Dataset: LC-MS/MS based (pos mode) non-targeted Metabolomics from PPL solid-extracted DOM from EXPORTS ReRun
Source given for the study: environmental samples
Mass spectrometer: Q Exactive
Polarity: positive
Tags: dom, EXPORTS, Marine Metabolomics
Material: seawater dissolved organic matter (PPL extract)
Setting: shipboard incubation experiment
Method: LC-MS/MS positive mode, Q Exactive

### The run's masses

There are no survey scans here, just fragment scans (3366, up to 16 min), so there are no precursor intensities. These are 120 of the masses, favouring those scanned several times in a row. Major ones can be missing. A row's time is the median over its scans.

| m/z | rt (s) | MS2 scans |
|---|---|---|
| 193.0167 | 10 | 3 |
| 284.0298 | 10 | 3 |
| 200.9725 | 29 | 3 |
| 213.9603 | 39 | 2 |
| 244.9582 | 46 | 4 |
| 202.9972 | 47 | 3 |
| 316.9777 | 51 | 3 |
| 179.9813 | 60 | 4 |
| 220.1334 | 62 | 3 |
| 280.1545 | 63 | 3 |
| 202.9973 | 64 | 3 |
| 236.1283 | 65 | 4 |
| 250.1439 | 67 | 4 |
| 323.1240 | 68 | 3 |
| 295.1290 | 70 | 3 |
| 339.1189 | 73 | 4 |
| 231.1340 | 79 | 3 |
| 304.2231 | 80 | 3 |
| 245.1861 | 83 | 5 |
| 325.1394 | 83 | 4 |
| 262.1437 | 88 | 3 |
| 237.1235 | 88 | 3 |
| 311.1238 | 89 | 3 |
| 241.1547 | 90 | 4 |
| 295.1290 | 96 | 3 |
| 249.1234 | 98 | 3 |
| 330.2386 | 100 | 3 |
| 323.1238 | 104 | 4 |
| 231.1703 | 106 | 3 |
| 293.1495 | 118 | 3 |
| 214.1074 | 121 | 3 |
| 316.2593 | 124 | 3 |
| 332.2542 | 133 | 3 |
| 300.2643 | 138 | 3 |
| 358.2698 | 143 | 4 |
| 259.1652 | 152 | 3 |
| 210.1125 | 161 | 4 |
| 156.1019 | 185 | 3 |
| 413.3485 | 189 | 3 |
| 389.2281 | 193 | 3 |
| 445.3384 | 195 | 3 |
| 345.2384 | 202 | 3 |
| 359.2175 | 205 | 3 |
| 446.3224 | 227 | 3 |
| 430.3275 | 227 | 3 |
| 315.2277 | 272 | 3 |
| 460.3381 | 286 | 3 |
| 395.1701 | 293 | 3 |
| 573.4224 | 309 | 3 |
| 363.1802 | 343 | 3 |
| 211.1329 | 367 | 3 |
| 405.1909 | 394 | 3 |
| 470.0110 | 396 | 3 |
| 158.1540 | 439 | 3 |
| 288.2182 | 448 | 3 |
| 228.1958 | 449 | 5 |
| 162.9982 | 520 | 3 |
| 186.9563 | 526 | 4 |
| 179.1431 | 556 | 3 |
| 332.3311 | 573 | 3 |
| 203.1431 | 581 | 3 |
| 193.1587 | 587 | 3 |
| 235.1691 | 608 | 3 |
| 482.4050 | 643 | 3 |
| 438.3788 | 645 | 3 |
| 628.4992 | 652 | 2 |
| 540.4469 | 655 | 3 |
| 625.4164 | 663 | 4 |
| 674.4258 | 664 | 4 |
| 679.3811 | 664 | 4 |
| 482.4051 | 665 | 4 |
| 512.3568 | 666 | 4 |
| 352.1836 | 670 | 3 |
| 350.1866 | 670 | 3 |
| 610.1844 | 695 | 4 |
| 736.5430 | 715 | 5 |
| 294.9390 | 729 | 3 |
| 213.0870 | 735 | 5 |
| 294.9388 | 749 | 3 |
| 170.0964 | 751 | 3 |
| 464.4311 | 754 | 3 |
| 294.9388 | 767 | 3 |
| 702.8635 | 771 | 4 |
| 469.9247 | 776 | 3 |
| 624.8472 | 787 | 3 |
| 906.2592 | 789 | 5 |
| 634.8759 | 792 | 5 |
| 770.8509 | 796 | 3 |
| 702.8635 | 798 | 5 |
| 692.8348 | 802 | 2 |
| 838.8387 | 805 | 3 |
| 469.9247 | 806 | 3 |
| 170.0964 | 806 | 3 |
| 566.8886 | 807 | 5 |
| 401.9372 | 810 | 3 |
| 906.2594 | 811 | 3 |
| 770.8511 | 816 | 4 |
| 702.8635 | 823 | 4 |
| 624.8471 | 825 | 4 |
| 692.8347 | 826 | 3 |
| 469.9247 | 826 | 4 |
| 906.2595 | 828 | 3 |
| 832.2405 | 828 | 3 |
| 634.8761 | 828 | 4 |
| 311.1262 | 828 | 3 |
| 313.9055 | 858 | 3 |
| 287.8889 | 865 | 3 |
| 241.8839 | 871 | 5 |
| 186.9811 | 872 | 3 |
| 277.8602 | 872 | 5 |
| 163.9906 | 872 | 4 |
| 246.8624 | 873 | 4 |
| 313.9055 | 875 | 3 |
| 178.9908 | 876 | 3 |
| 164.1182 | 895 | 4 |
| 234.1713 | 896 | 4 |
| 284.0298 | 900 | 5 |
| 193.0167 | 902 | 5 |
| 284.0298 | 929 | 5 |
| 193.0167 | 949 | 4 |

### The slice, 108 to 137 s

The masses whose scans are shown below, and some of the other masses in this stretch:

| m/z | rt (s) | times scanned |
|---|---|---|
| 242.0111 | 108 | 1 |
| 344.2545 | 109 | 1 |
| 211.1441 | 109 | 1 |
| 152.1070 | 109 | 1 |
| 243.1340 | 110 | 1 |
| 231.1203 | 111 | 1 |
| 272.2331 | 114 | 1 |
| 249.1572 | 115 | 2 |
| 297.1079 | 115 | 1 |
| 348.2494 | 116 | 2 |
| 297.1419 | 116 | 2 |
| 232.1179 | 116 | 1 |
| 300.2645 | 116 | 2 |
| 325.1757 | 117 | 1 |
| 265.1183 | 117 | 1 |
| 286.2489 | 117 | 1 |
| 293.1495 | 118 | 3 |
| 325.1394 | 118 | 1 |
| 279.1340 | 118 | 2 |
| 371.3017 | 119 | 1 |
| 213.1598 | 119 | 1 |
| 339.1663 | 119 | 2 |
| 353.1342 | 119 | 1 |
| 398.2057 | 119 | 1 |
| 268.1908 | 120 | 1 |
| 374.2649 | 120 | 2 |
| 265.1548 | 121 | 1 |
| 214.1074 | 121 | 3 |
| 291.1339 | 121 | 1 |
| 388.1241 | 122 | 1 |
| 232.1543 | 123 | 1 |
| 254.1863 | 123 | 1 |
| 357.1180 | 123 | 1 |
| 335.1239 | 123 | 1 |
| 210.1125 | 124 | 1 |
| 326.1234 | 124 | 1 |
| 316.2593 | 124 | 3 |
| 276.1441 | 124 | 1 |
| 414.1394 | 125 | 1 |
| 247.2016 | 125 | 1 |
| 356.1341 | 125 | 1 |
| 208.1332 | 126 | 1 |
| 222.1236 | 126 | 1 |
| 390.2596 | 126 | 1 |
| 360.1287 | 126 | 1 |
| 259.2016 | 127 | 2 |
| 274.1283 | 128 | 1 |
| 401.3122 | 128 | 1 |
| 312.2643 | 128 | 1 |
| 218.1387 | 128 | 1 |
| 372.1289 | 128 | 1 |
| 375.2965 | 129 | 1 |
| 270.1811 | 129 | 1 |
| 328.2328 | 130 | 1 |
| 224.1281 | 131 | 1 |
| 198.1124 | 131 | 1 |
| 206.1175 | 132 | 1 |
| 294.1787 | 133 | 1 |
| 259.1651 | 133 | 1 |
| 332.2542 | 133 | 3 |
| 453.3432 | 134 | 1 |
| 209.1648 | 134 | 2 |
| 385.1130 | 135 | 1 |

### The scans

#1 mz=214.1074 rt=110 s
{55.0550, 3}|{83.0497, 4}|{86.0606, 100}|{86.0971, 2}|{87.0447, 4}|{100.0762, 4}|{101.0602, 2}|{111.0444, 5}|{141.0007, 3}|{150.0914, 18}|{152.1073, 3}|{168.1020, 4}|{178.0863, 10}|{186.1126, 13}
Composition C10H16NO4+; not identified further. Likely class: Carboxylic acids and derivatives.
Assigned peaks:
  186.1126: C9H16NO3+ (loss of CO)
  178.0863: C10H12NO2+ (loss of 2 H2O)
  168.1020: C9H14NO2+ (loss of CH2O2)
  150.0914: C9H12NO+ (loss of CH2O2 + H2O)
  111.0444: C6H7O2+ (loss of C4H9NO2)
  87.0447: C4H7O2+ (loss of C6H9NO2)
  86.0606: C4H8NO+ (loss of C6H8O3)
  83.0497: C5H7O+ (loss of C5H9NO3)

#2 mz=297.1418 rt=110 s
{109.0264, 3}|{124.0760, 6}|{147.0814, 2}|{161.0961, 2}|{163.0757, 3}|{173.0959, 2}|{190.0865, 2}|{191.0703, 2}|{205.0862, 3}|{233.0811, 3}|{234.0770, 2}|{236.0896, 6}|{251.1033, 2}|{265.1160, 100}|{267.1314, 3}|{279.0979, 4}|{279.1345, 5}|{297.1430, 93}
Losses from the precursor: CH4O to 265.1160. Fragments with one fitting formula: 124.0760 C7H10NO+. Formula candidates: C12H22N2NaO5+ 0.18.

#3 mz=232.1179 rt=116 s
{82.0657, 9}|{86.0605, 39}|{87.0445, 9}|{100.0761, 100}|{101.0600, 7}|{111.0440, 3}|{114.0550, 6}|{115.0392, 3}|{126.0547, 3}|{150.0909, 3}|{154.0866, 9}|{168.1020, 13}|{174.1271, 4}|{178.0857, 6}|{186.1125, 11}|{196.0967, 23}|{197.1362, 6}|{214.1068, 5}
Level 3: related to the [M+H]+ ion of 3-hydroxybutyroyl 5-aminovaleric acid, CC(O)CC(=O)NCCCCC(=O)O, with +CO (+27.9949 Da). Likely C10H17NO5, observed as [M+H]+. The formula is firmer than the structure.
Assigned peaks:
  196.0967: C10H14NO3+ (loss of 2 H2O)
  186.1125: C9H16NO3+ (loss of CH2O2)
  168.1020: C9H14NO2+ (loss of CH2O2 + H2O)
  154.0866: C8H12NO2+ (loss of C2H6O3)
  115.0392: C5H7O3+ (loss of C5H11NO2)
  114.0550: C5H8NO2+ (loss of C5H10O3)
  111.0440: C6H7O2+ (loss of C4H11NO3)
  101.0600: C5H9O2+ (loss of C5H9NO3)
  100.0761: C5H10NO+ (loss of C5H8O4)
  87.0445: C4H7O2+ (loss of C6H11NO3)
  86.0605: C4H8NO+ (loss of C6H10O4)
  82.0657: C5H8N+ (loss of C5H10O5)

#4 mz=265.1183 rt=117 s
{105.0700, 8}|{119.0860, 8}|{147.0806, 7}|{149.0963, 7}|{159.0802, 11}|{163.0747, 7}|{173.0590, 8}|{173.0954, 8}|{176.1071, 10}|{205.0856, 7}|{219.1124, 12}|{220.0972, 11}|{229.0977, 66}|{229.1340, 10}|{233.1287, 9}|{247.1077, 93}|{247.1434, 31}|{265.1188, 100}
Composition C13H17N2O4+; not identified further.
Assigned peaks:
  265.1188: C13H17N2O4+ precursor
  247.1077: C13H15N2O3+ (loss of H2O)
  229.0977: C13H13N2O2+ (loss of 2 H2O)
  220.0972: C12H14NO3+ (loss of CH3NO)
  219.1124: C12H15N2O2+ (loss of CH2O2)
  205.0856: C12H13O3+ (loss of CH4N2O)
  176.1071: C11H14NO+ (loss of C2H3NO3)
  163.0747: C10H11O2+ (loss of C3H6N2O2)
  159.0802: C11H11O+ (loss of C2H6N2O3)
  149.0963: C10H13O+ (loss of C3H4N2O3)
  147.0806: C10H11O+ (loss of C3H6N2O3)
  119.0860: C9H11+ (loss of C4H6N2O4)
  105.0700: C8H9+ (loss of C5H8N2O4)

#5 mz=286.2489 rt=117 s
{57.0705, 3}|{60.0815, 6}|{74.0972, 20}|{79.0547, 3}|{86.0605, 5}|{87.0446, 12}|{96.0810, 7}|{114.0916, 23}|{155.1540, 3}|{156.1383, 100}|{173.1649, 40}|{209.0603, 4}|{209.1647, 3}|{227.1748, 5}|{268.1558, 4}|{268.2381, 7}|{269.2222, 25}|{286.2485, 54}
C15H32N3O2+; most likely C15H31N3O2 as [M+H]+. No structure assigned.
Assigned peaks:
  286.2485: C15H32N3O2+ precursor
  269.2222: C15H29N2O2+ (loss of NH3)
  268.2381: C15H30N3O+ (loss of H2O)
  173.1649: C9H21N2O+ (loss of C6H11NO)
  156.1383: C9H18NO+ (loss of C6H14N2O)
  114.0916: C6H12NO+ (loss of C9H20N2O)
  96.0810: C6H10N+ (loss of C9H22N2O2)
  87.0446: C4H7O2+ (loss of C11H25N3)
  86.0605: C4H8NO+
  74.0972: C4H12N+
  60.0815: C3H10N+

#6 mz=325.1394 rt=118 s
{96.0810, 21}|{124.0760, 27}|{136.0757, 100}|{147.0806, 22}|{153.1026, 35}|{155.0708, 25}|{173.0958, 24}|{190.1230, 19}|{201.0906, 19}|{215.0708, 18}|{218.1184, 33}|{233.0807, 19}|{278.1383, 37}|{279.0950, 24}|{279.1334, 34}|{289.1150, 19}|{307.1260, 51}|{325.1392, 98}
Composition C15H21N2O6+; not identified further.
Assigned peaks:
  325.1392: C15H21N2O6+ precursor
  233.0807: C13H13O4+ (loss of C2H8N2O2)
  218.1184: C13H16NO2+ (loss of C2H5NO4)
  215.0708: C13H11O3+
  201.0906: C13H13O2+ (loss of C2H8N2O4)
  190.1230: C12H16NO+ (loss of C3H5NO5)
  173.0958: C12H13O+ (loss of C3H8N2O5)
  155.0708: C8H11O3+ (loss of C7H10N2O3)
  153.1026: C8H13N2O+ (loss of C7H8O5)
  147.0806: C10H11O+ (loss of C5H10N2O5)
  136.0757: C8H10NO+ (loss of C7H11NO5)
  124.0760: C7H10NO+
  96.0810: C6H10N+

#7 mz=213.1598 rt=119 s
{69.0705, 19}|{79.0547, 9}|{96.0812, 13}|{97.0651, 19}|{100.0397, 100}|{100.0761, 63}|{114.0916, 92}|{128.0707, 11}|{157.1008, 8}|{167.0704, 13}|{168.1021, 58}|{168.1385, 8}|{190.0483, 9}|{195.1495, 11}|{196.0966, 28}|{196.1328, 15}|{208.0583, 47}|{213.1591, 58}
Composition C11H21N2O2+; not identified further.
Assigned peaks:
  213.1591: C11H21N2O2+ precursor
  196.1328: C11H18NO2+ (loss of NH3)
  195.1495: C11H19N2O+ (loss of H2O)
  168.1385: C10H18NO+ (loss of CH3NO)
  168.1021: C9H14NO2+ (loss of C2H7N)
  128.0707: C6H10NO2+ (loss of C5H11N)
  114.0916: C6H12NO+ (loss of C5H9NO)
  100.0761: C5H10NO+ (loss of C6H11NO)
  100.0397: C4H6NO2+ (loss of C7H15N)
  97.0651: C6H9O+ (loss of C5H12N2O)
  96.0812: C6H10N+ (loss of C5H11NO2)
  79.0547: C6H7+ (loss of C5H14N2O2)
  69.0705: C5H9+ (loss of C6H12N2O2)

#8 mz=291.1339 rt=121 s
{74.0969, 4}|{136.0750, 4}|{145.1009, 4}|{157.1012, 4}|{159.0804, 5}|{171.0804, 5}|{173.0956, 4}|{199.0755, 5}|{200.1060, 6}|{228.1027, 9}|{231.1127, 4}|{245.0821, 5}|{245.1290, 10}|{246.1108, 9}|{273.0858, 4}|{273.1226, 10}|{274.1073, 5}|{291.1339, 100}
Composition C15H19N2O4+; not identified further.
Assigned peaks:
  291.1339: C15H19N2O4+ precursor
  274.1073: C15H16NO4+ (loss of NH3)
  245.1290: C14H17N2O2+ (loss of CH2O2)
  245.0821: C14H13O4+ (loss of CH6N2)
  231.1127: C13H15N2O2+ (loss of C2H4O2)
  228.1027: C14H14NO2+ (loss of CH5NO2)
  199.0755: C13H11O2+ (loss of C2H8N2O2)
  173.0956: C12H13O+ (loss of C3H6N2O3)
  171.0804: C12H11O+ (loss of C3H8N2O3)
  159.0804: C11H11O+ (loss of C4H8N2O3)
  157.1012: C12H13+ (loss of C3H6N2O4)
  145.1009: C11H13+ (loss of C4H6N2O4)
  74.0969: C4H12N+

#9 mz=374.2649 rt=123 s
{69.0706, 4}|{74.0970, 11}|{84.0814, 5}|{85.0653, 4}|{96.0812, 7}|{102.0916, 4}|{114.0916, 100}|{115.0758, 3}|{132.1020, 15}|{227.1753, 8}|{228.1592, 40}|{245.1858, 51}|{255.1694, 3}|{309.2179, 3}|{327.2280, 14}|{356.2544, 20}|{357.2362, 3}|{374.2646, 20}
C18H36N3O5+; most likely C18H35N3O5 as [M+H]+. No structure assigned.
Assigned peaks:
  374.2646: C18H36N3O5+ precursor
  356.2544: C18H34N3O4+ (loss of H2O)
  327.2280: C17H31N2O4+ (loss of CH5NO)
  245.1858: C12H25N2O3+ (loss of C6H11NO2)
  228.1592: C12H22NO3+ (loss of C6H14N2O2)
  227.1753: C12H23N2O2+ (loss of C6H13NO3)
  132.1020: C6H14NO2+
  114.0916: C6H12NO+
  96.0812: C6H10N+
  84.0814: C5H10N+
  74.0970: C4H12N+
  69.0706: C5H9+

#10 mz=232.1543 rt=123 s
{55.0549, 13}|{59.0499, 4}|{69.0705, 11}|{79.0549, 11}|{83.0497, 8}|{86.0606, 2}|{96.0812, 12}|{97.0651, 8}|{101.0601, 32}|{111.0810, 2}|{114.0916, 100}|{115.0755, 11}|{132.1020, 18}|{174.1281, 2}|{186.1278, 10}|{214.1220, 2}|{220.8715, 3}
Composition C11H22NO4+; not identified further.
Assigned peaks:
  132.1020: C6H14NO2+ (loss of C5H8O2)
  115.0755: C6H11O2+ (loss of C5H11NO2)
  114.0916: C6H12NO+ (loss of C5H10O3)
  101.0601: C5H9O2+ (loss of C6H13NO2)
  97.0651: C6H9O+ (loss of C5H13NO3)
  96.0812: C6H10N+ (loss of C5H12O4)
  83.0497: C5H7O+ (loss of C6H15NO3)
  79.0549: C6H7+
  69.0705: C5H9+ (loss of C6H13NO4)
  55.0549: C4H7+ (loss of C7H15NO4)

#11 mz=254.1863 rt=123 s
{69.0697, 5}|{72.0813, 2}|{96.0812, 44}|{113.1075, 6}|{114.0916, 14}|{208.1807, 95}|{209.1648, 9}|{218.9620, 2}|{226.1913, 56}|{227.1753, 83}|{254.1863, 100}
Composition C13H24N3O2+; not identified further.
Assigned peaks:
  254.1863: C13H24N3O2+ precursor
  227.1753: C12H23N2O2+ (loss of HCN)
  226.1913: C12H24N3O+ (loss of CO)
  209.1648: C12H21N2O+ (loss of CH3NO)
  208.1807: C12H22N3+ (loss of CH2O2)
  114.0916: C6H12NO+ (loss of C7H12N2O)
  113.1075: C6H13N2+ (loss of C7H11NO2)
  96.0812: C6H10N+ (loss of C7H14N2O2)
  69.0697: C5H9+ (loss of C8H15N3O2)

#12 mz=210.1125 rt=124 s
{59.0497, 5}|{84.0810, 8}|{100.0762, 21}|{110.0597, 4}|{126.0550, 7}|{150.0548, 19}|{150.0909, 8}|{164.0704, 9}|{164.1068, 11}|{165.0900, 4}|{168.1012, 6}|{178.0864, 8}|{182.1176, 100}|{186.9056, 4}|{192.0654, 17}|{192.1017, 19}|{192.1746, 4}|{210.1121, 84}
Composition C11H16NO3+; not identified further.
Assigned peaks:
  210.1121: C11H16NO3+ precursor
  192.1017: C11H14NO2+ (loss of H2O)
  182.1176: C10H16NO2+ (loss of CO)
  178.0864: C10H12NO2+ (loss of CH4O)
  164.1068: C10H14NO+ (loss of CH2O2)
  164.0704: C9H10NO2+ (loss of C2H6O)
  150.0909: C9H12NO+ (loss of C2H4O2)
  150.0548: C8H8NO2+ (loss of C3H8O)
  126.0550: C6H8NO2+ (loss of C5H8O)
  100.0762: C5H10NO+ (loss of C6H6O2)
  84.0810: C5H10N+ (loss of C6H6O3)
  59.0497: C3H7O+ (loss of C8H9NO2)

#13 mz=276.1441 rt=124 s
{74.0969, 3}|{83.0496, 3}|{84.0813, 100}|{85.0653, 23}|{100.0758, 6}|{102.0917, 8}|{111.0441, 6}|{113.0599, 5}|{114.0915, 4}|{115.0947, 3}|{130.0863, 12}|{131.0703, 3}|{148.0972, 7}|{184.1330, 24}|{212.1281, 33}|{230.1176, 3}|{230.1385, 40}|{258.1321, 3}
C12H22NO6+; most likely C12H21NO6 as [M+H]+. No structure assigned.
Assigned peaks:
  230.1385: C11H20NO4+ (loss of CH2O2)
  212.1281: C11H18NO3+ (loss of CH2O2 + H2O)
  184.1330: C10H18NO2+ (loss of C2H4O4)
  148.0972: C6H14NO3+ (loss of C6H8O3)
  130.0863: C6H12NO2+ (loss of C6H10O4)
  114.0915: C6H12NO+ (loss of C6H10O5)
  113.0599: C6H9O2+ (loss of C6H13NO4)
  111.0441: C6H7O2+ (loss of C6H15NO4)
  102.0917: C5H12NO+ (loss of C7H10O5)
  100.0758: C5H10NO+ (loss of C7H12O5)
  85.0653: C5H9O+ (loss of C7H13NO5)
  84.0813: C5H10N+ (loss of C7H12O6)

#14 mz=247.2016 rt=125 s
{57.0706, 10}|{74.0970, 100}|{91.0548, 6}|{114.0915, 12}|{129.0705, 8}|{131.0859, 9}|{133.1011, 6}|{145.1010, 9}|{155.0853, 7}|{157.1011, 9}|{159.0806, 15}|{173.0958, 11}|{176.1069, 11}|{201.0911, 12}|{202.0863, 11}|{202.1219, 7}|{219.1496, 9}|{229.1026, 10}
Fragments with one fitting formula: 114.0915 C6H12NO+, 74.0970 C4H12N+. Formula candidates: C12H27N2O3+ 0.18.

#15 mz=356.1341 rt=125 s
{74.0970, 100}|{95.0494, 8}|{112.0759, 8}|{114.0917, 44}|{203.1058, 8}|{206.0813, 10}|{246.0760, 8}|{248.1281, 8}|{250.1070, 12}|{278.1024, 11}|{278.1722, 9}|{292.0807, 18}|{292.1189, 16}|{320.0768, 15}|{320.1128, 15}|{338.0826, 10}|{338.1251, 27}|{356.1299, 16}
C16H22NO8+; most likely C16H21NO8 as [M+H]+. No structure assigned.
Assigned peaks:
  338.1251: C16H20NO7+ (loss of H2O)
  320.1128: C16H18NO6+ (loss of 2 H2O)
  292.1189: C15H18NO5+ (loss of CH2O2 + H2O)
  278.1024: C14H16NO5+ (loss of C2H6O3)
  250.1070: C13H16NO4+ (loss of C3H6O4)
  248.1281: C14H18NO3+ (loss of C2H4O5)
  246.0760: C13H12NO4+
  206.0813: C11H12NO3+ (loss of C5H10O5)
  114.0917: C6H12NO+
  112.0759: C6H10NO+
  95.0494: C6H7O+
  74.0970: C4H12N+

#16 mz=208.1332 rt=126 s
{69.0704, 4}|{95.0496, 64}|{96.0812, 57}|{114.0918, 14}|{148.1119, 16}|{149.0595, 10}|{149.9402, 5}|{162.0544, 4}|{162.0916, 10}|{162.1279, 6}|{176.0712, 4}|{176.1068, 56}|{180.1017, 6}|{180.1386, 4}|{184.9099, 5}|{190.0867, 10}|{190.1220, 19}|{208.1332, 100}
Composition C12H18NO2+; not identified further.
Assigned peaks:
  208.1332: C12H18NO2+ precursor
  180.1386: C11H18NO+ (loss of CO)
  180.1017: C10H14NO2+ (loss of C2H4)
  176.1068: C11H14NO+ (loss of CH4O)
  162.1279: C11H16N+ (loss of CH2O2)
  162.0916: C10H12NO+ (loss of C2H6O)
  149.0595: C9H9O2+ (loss of C3H9N)
  148.1119: C10H14N+ (loss of C2H4O2)
  114.0918: C6H12NO+ (loss of C6H6O)
  96.0812: C6H10N+ (loss of C6H8O2)
  95.0496: C6H7O+ (loss of C6H11NO)
  69.0704: C5H9+ (loss of C7H9NO2)

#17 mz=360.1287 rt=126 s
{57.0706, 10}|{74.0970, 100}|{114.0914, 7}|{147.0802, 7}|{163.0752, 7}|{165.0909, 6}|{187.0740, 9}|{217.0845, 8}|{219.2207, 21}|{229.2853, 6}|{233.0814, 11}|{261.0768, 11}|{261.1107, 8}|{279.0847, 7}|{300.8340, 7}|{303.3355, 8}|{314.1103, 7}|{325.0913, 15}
Composition C15H22NO9+; not identified further. Another ion of the same compound would help confirm this.
Assigned peaks:
  261.0768: C14H13O5+
  233.0814: C13H13O4+
  165.0909: C10H13O2+ (loss of C5H9NO7)
  163.0752: C10H11O2+ (loss of C5H11NO7)
  147.0802: C10H11O+
  114.0914: C6H12NO+
  74.0970: C4H12N+
  57.0706: C4H9+

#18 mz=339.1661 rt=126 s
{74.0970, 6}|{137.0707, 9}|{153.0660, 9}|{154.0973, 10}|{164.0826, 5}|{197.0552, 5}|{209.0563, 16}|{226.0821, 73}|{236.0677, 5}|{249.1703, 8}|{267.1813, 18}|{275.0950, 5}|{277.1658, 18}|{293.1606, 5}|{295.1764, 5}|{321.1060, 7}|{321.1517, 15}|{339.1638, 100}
Formula candidates: C15H23N4O5+ 0.86. Top candidate: [M+H]+ of C15H22N4O5. Assuming C15H23N4O5+: peaks explained: 295.1764 C14H23N4O3+, 293.1606 C14H21N4O3+, 277.1658 C14H21N4O2+, 267.1813 C13H23N4O2+, 236.0677 C10H10N3O4+, 226.0821 C9H12N3O4+, 209.0563 C9H9N2O4+, 197.0552 C8H9N2O4+, 164.0826 C8H10N3O+, 154.0973 C7H12N3O+, 153.0660 C7H9N2O2+, 137.0707 C7H9N2O+, 74.0970 C4H12N+.

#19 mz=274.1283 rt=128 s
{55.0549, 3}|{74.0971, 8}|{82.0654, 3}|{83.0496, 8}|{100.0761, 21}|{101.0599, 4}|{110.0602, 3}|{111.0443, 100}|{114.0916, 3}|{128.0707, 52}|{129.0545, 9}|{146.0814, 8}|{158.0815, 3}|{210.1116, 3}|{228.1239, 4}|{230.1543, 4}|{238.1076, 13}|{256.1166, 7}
C12H20NO6+; most likely C12H19NO6 as [M+H]+. No structure assigned.
Assigned peaks:
  238.1076: C12H16NO4+ (loss of 2 H2O)
  228.1239: C11H18NO4+ (loss of CH2O2)
  146.0814: C6H12NO3+ (loss of C6H8O3)
  129.0545: C6H9O3+ (loss of C6H11NO3)
  128.0707: C6H10NO2+ (loss of C6H10O4)
  111.0443: C6H7O2+ (loss of C6H13NO4)
  101.0599: C5H9O2+ (loss of C7H11NO4)
  100.0761: C5H10NO+ (loss of C7H10O5)
  83.0496: C5H7O+ (loss of C7H13NO5)
  74.0971: C4H12N+

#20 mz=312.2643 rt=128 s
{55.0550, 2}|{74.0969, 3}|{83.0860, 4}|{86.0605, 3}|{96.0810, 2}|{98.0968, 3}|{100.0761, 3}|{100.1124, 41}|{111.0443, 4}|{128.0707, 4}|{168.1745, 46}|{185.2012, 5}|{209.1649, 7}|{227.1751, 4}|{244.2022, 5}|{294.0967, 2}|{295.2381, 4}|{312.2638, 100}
Composition C17H34N3O2+; not identified further.
Assigned peaks:
  312.2638: C17H34N3O2+ precursor
  295.2381: C17H31N2O2+ (loss of NH3)
  244.2022: C12H26N3O2+ (loss of C5H8)
  227.1751: C12H23N2O2+ (loss of C5H11N)
  209.1649: C12H21N2O+ (loss of C5H13NO)
  185.2012: C11H25N2+ (loss of C6H9NO2)
  168.1745: C11H22N+ (loss of C6H12N2O2)
  128.0707: C6H10NO2+ (loss of C11H24N2)
  111.0443: C6H7O2+
  100.1124: C6H14N+
  100.0761: C5H10NO+
  98.0968: C6H12N+
  96.0810: C6H10N+
  86.0605: C4H8NO+
  83.0860: C6H11+
  74.0969: C4H12N+
  55.0550: C4H7+

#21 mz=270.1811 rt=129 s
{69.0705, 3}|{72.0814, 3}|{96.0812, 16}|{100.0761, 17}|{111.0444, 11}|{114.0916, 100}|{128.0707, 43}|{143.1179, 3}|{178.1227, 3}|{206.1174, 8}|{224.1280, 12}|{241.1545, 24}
Composition C13H24N3O3+; not identified further. Another ion of the same compound would help confirm this.
Assigned peaks:
  241.1545: C12H21N2O3+ (loss of CH3N)
  224.1280: C12H18NO3+ (loss of CH6N2)
  206.1174: C12H16NO2+
  128.0707: C6H10NO2+ (loss of C7H14N2O)
  114.0916: C6H12NO+ (loss of C7H12N2O2)
  111.0444: C6H7O2+ (loss of C7H17N3O)
  100.0761: C5H10NO+ (loss of C8H14N2O2)
  96.0812: C6H10N+ (loss of C7H14N2O3)

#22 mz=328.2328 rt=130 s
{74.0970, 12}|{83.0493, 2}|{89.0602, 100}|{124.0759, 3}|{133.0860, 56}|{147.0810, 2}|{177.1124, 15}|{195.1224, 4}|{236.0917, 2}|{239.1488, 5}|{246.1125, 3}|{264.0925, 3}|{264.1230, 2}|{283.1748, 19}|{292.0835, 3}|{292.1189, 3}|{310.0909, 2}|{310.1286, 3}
C14H34NO7+; most likely C14H30O7 as [M+NH4]+. No structure assigned. Likely class: Organooxygen compounds.
Possible structures for C14H30O7 [M+NH4]+ (probability):
  CCOCCOCCOCCOCCOCCOCCO 0.48
  CCC(O)COCCOCCOCCOCCOCCO 0.03
  other 0.49
Assigned peaks:
  283.1748: C12H27O7+ (loss of C2H7N)
  239.1488: C10H23O6+ (loss of C4H11NO)
  177.1124: C8H17O4+
  133.0860: C6H13O3+
  89.0602: C4H9O2+

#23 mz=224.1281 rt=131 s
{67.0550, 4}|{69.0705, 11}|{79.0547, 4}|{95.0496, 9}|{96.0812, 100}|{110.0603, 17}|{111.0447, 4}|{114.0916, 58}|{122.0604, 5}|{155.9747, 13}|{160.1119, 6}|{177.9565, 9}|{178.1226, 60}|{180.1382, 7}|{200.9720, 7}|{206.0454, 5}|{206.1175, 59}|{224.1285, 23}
Composition C12H18NO3+; not identified further.
Assigned peaks:
  224.1285: C12H18NO3+ precursor
  206.1175: C12H16NO2+ (loss of H2O)
  180.1382: C11H18NO+ (loss of CO2)
  178.1226: C11H16NO+ (loss of CH2O2)
  160.1119: C11H14N+ (loss of CH2O2 + H2O)
  122.0604: C7H8NO+ (loss of C5H10O2)
  114.0916: C6H12NO+ (loss of C6H6O2)
  110.0603: C6H8NO+ (loss of C6H10O2)
  96.0812: C6H10N+ (loss of C6H8O3)
  95.0496: C6H7O+ (loss of C6H11NO2)
  69.0705: C5H9+ (loss of C7H9NO3)

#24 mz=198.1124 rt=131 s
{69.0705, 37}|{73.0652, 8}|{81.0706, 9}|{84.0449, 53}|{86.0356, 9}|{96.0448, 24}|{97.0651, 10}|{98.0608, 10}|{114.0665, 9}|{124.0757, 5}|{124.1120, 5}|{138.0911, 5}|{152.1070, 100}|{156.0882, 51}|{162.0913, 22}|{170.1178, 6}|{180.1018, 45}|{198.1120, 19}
Composition C10H16NO3+; not identified further.
Assigned peaks:
  198.1120: C10H16NO3+ precursor
  180.1018: C10H14NO2+ (loss of H2O)
  170.1178: C9H16NO2+ (loss of CO)
  162.0913: C10H12NO+ (loss of 2 H2O)
  152.1070: C9H14NO+ (loss of CH2O2)
  138.0911: C8H12NO+ (loss of C2H4O2)
  124.1120: C8H14N+ (loss of C2H2O3)
  124.0757: C7H10NO+ (loss of C3H6O2)
  98.0608: C5H8NO+ (loss of C5H8O2)
  97.0651: C6H9O+ (loss of C4H7NO2)
  96.0448: C5H6NO+ (loss of C5H10O2)
  84.0449: C4H6NO+ (loss of C6H10O2)
  81.0706: C6H9+ (loss of C4H7NO3)
  73.0652: C4H9O+ (loss of C6H7NO2)
  69.0705: C5H9+ (loss of C5H7NO3)

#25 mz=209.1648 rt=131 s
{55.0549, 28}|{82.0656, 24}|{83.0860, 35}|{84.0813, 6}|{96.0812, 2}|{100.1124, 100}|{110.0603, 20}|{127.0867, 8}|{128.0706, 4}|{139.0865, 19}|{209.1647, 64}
Composition C12H21N2O+; not identified further.
Assigned peaks:
  209.1647: C12H21N2O+ precursor
  139.0865: C7H11N2O+ (loss of C5H10)
  127.0867: C6H11N2O+ (loss of C6H10)
  110.0603: C6H8NO+ (loss of C6H13N)
  100.1124: C6H14N+ (loss of C6H7NO)
  84.0813: C5H10N+ (loss of C7H11NO)
  83.0860: C6H11+ (loss of C6H10N2O)
  82.0656: C5H8N+ (loss of C7H13NO)
  55.0549: C4H7+ (loss of C8H14N2O)

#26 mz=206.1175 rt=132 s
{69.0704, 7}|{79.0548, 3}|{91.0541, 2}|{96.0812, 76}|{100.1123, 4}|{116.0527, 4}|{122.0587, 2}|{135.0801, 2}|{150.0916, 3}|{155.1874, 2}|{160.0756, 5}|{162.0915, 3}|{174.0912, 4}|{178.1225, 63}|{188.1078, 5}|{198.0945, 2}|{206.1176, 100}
Composition C12H16NO2+; not identified further.
Assigned peaks:
  206.1176: C12H16NO2+ precursor
  188.1078: C12H14NO+ (loss of H2O)
  178.1225: C11H16NO+ (loss of CO)
  174.0912: C11H12NO+ (loss of CH4O)
  162.0915: C10H12NO+ (loss of C2H4O)
  160.0756: C10H10NO+ (loss of C2H6O)
  150.0916: C9H12NO+ (loss of C3H4O)
  96.0812: C6H10N+ (loss of C6H6O2)
  69.0704: C5H9+ (loss of C7H7NO2)

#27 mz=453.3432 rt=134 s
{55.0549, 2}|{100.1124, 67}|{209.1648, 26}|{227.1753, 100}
Composition C24H45N4O4+; not identified further.
Assigned peaks:
  227.1753: C12H23N2O2+
  209.1648: C12H21N2O+
  100.1124: C6H14N+

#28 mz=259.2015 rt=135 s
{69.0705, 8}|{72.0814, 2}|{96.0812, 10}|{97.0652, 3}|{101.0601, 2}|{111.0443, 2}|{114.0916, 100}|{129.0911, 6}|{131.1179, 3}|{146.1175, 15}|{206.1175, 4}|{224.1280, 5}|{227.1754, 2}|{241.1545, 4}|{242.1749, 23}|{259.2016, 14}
C13H27N2O3+; most likely C13H26N2O3 as [M+H]+. No structure assigned. Likely class: Fatty Acyls.
Possible structures for C13H26N2O3 [M+H]+ (probability):
  methyl 6-(6-aminohexanoylamino)hexanoate, COC(=O)CCCCCNC(=O)CCCCCN (in silico) 0.14
  other 0.86
Assigned peaks:
  259.2016: C13H27N2O3+ precursor
  242.1749: C13H24NO3+ (loss of NH3)
  146.1175: C7H16NO2+ (loss of C6H11NO)
  129.0911: C7H13O2+ (loss of C6H14N2O)
  114.0916: C6H12NO+ (loss of C7H15NO2)
  96.0812: C6H10N+ (loss of C7H17NO3)
  69.0705: C5H9+ (loss of C8H18N2O3)

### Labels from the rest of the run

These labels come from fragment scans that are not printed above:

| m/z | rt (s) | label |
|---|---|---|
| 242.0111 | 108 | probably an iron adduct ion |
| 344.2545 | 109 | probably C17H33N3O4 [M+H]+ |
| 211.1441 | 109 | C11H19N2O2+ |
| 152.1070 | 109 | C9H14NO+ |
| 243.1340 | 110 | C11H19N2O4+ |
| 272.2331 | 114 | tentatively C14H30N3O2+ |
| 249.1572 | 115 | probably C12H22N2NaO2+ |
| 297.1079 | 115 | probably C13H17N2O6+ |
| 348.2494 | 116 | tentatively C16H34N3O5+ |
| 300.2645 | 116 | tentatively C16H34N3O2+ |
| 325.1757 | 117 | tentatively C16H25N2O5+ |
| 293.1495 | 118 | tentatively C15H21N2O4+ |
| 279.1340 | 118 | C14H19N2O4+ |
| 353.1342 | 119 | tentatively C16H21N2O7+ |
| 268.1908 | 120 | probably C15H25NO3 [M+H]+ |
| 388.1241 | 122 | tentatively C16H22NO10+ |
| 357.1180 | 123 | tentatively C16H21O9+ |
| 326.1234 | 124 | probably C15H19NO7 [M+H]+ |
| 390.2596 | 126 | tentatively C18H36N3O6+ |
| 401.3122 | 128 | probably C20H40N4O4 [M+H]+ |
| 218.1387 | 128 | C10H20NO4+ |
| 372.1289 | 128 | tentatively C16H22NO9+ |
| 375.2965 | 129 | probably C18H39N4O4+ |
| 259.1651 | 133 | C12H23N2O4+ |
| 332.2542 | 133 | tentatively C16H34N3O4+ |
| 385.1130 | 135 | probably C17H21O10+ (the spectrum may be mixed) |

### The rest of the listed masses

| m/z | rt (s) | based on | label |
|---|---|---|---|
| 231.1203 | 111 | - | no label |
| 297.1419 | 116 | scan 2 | no label |
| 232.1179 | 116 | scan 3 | probably C10H17NO5 [M+H]+ |
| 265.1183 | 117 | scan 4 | C13H17N2O4+ |
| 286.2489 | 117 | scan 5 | probably C15H31N3O2 [M+H]+ |
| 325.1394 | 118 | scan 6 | C15H21N2O6+ |
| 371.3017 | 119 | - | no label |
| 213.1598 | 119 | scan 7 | C11H21N2O2+ |
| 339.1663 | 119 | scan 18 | no label |
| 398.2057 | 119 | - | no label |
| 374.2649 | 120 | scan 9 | probably C18H35N3O5 [M+H]+ |
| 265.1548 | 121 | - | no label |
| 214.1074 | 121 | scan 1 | C10H16NO4+ |
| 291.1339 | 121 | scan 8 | C15H19N2O4+ |
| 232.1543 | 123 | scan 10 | C11H22NO4+ |
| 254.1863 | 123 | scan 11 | C13H24N3O2+ |
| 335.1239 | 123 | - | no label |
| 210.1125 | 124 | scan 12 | C11H16NO3+ |
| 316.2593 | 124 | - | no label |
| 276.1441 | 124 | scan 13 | probably C12H21NO6 [M+H]+ |
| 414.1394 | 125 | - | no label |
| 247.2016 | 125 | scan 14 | no label |
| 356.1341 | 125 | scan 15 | probably C16H21NO8 [M+H]+ |
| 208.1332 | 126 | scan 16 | C12H18NO2+ |
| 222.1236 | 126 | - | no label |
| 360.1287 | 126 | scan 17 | probably C15H22NO9+ |
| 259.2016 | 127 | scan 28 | probably C13H26N2O3 [M+H]+ |
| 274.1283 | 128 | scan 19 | probably C12H19NO6 [M+H]+ |
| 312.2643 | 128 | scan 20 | C17H34N3O2+ |
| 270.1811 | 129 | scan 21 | probably C13H24N3O3+ |
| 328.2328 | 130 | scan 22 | probably C14H30O7 [M+NH4]+, in a PEG-type series, so probably a contaminant |
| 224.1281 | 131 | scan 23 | C12H18NO3+ |
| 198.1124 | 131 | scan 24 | C10H16NO3+ |
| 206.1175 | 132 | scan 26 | C12H16NO2+ |
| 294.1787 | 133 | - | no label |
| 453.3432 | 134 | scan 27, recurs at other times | C24H45N4O4+ (perhaps background, or a peak's tail) |
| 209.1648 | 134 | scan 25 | C12H21N2O+ |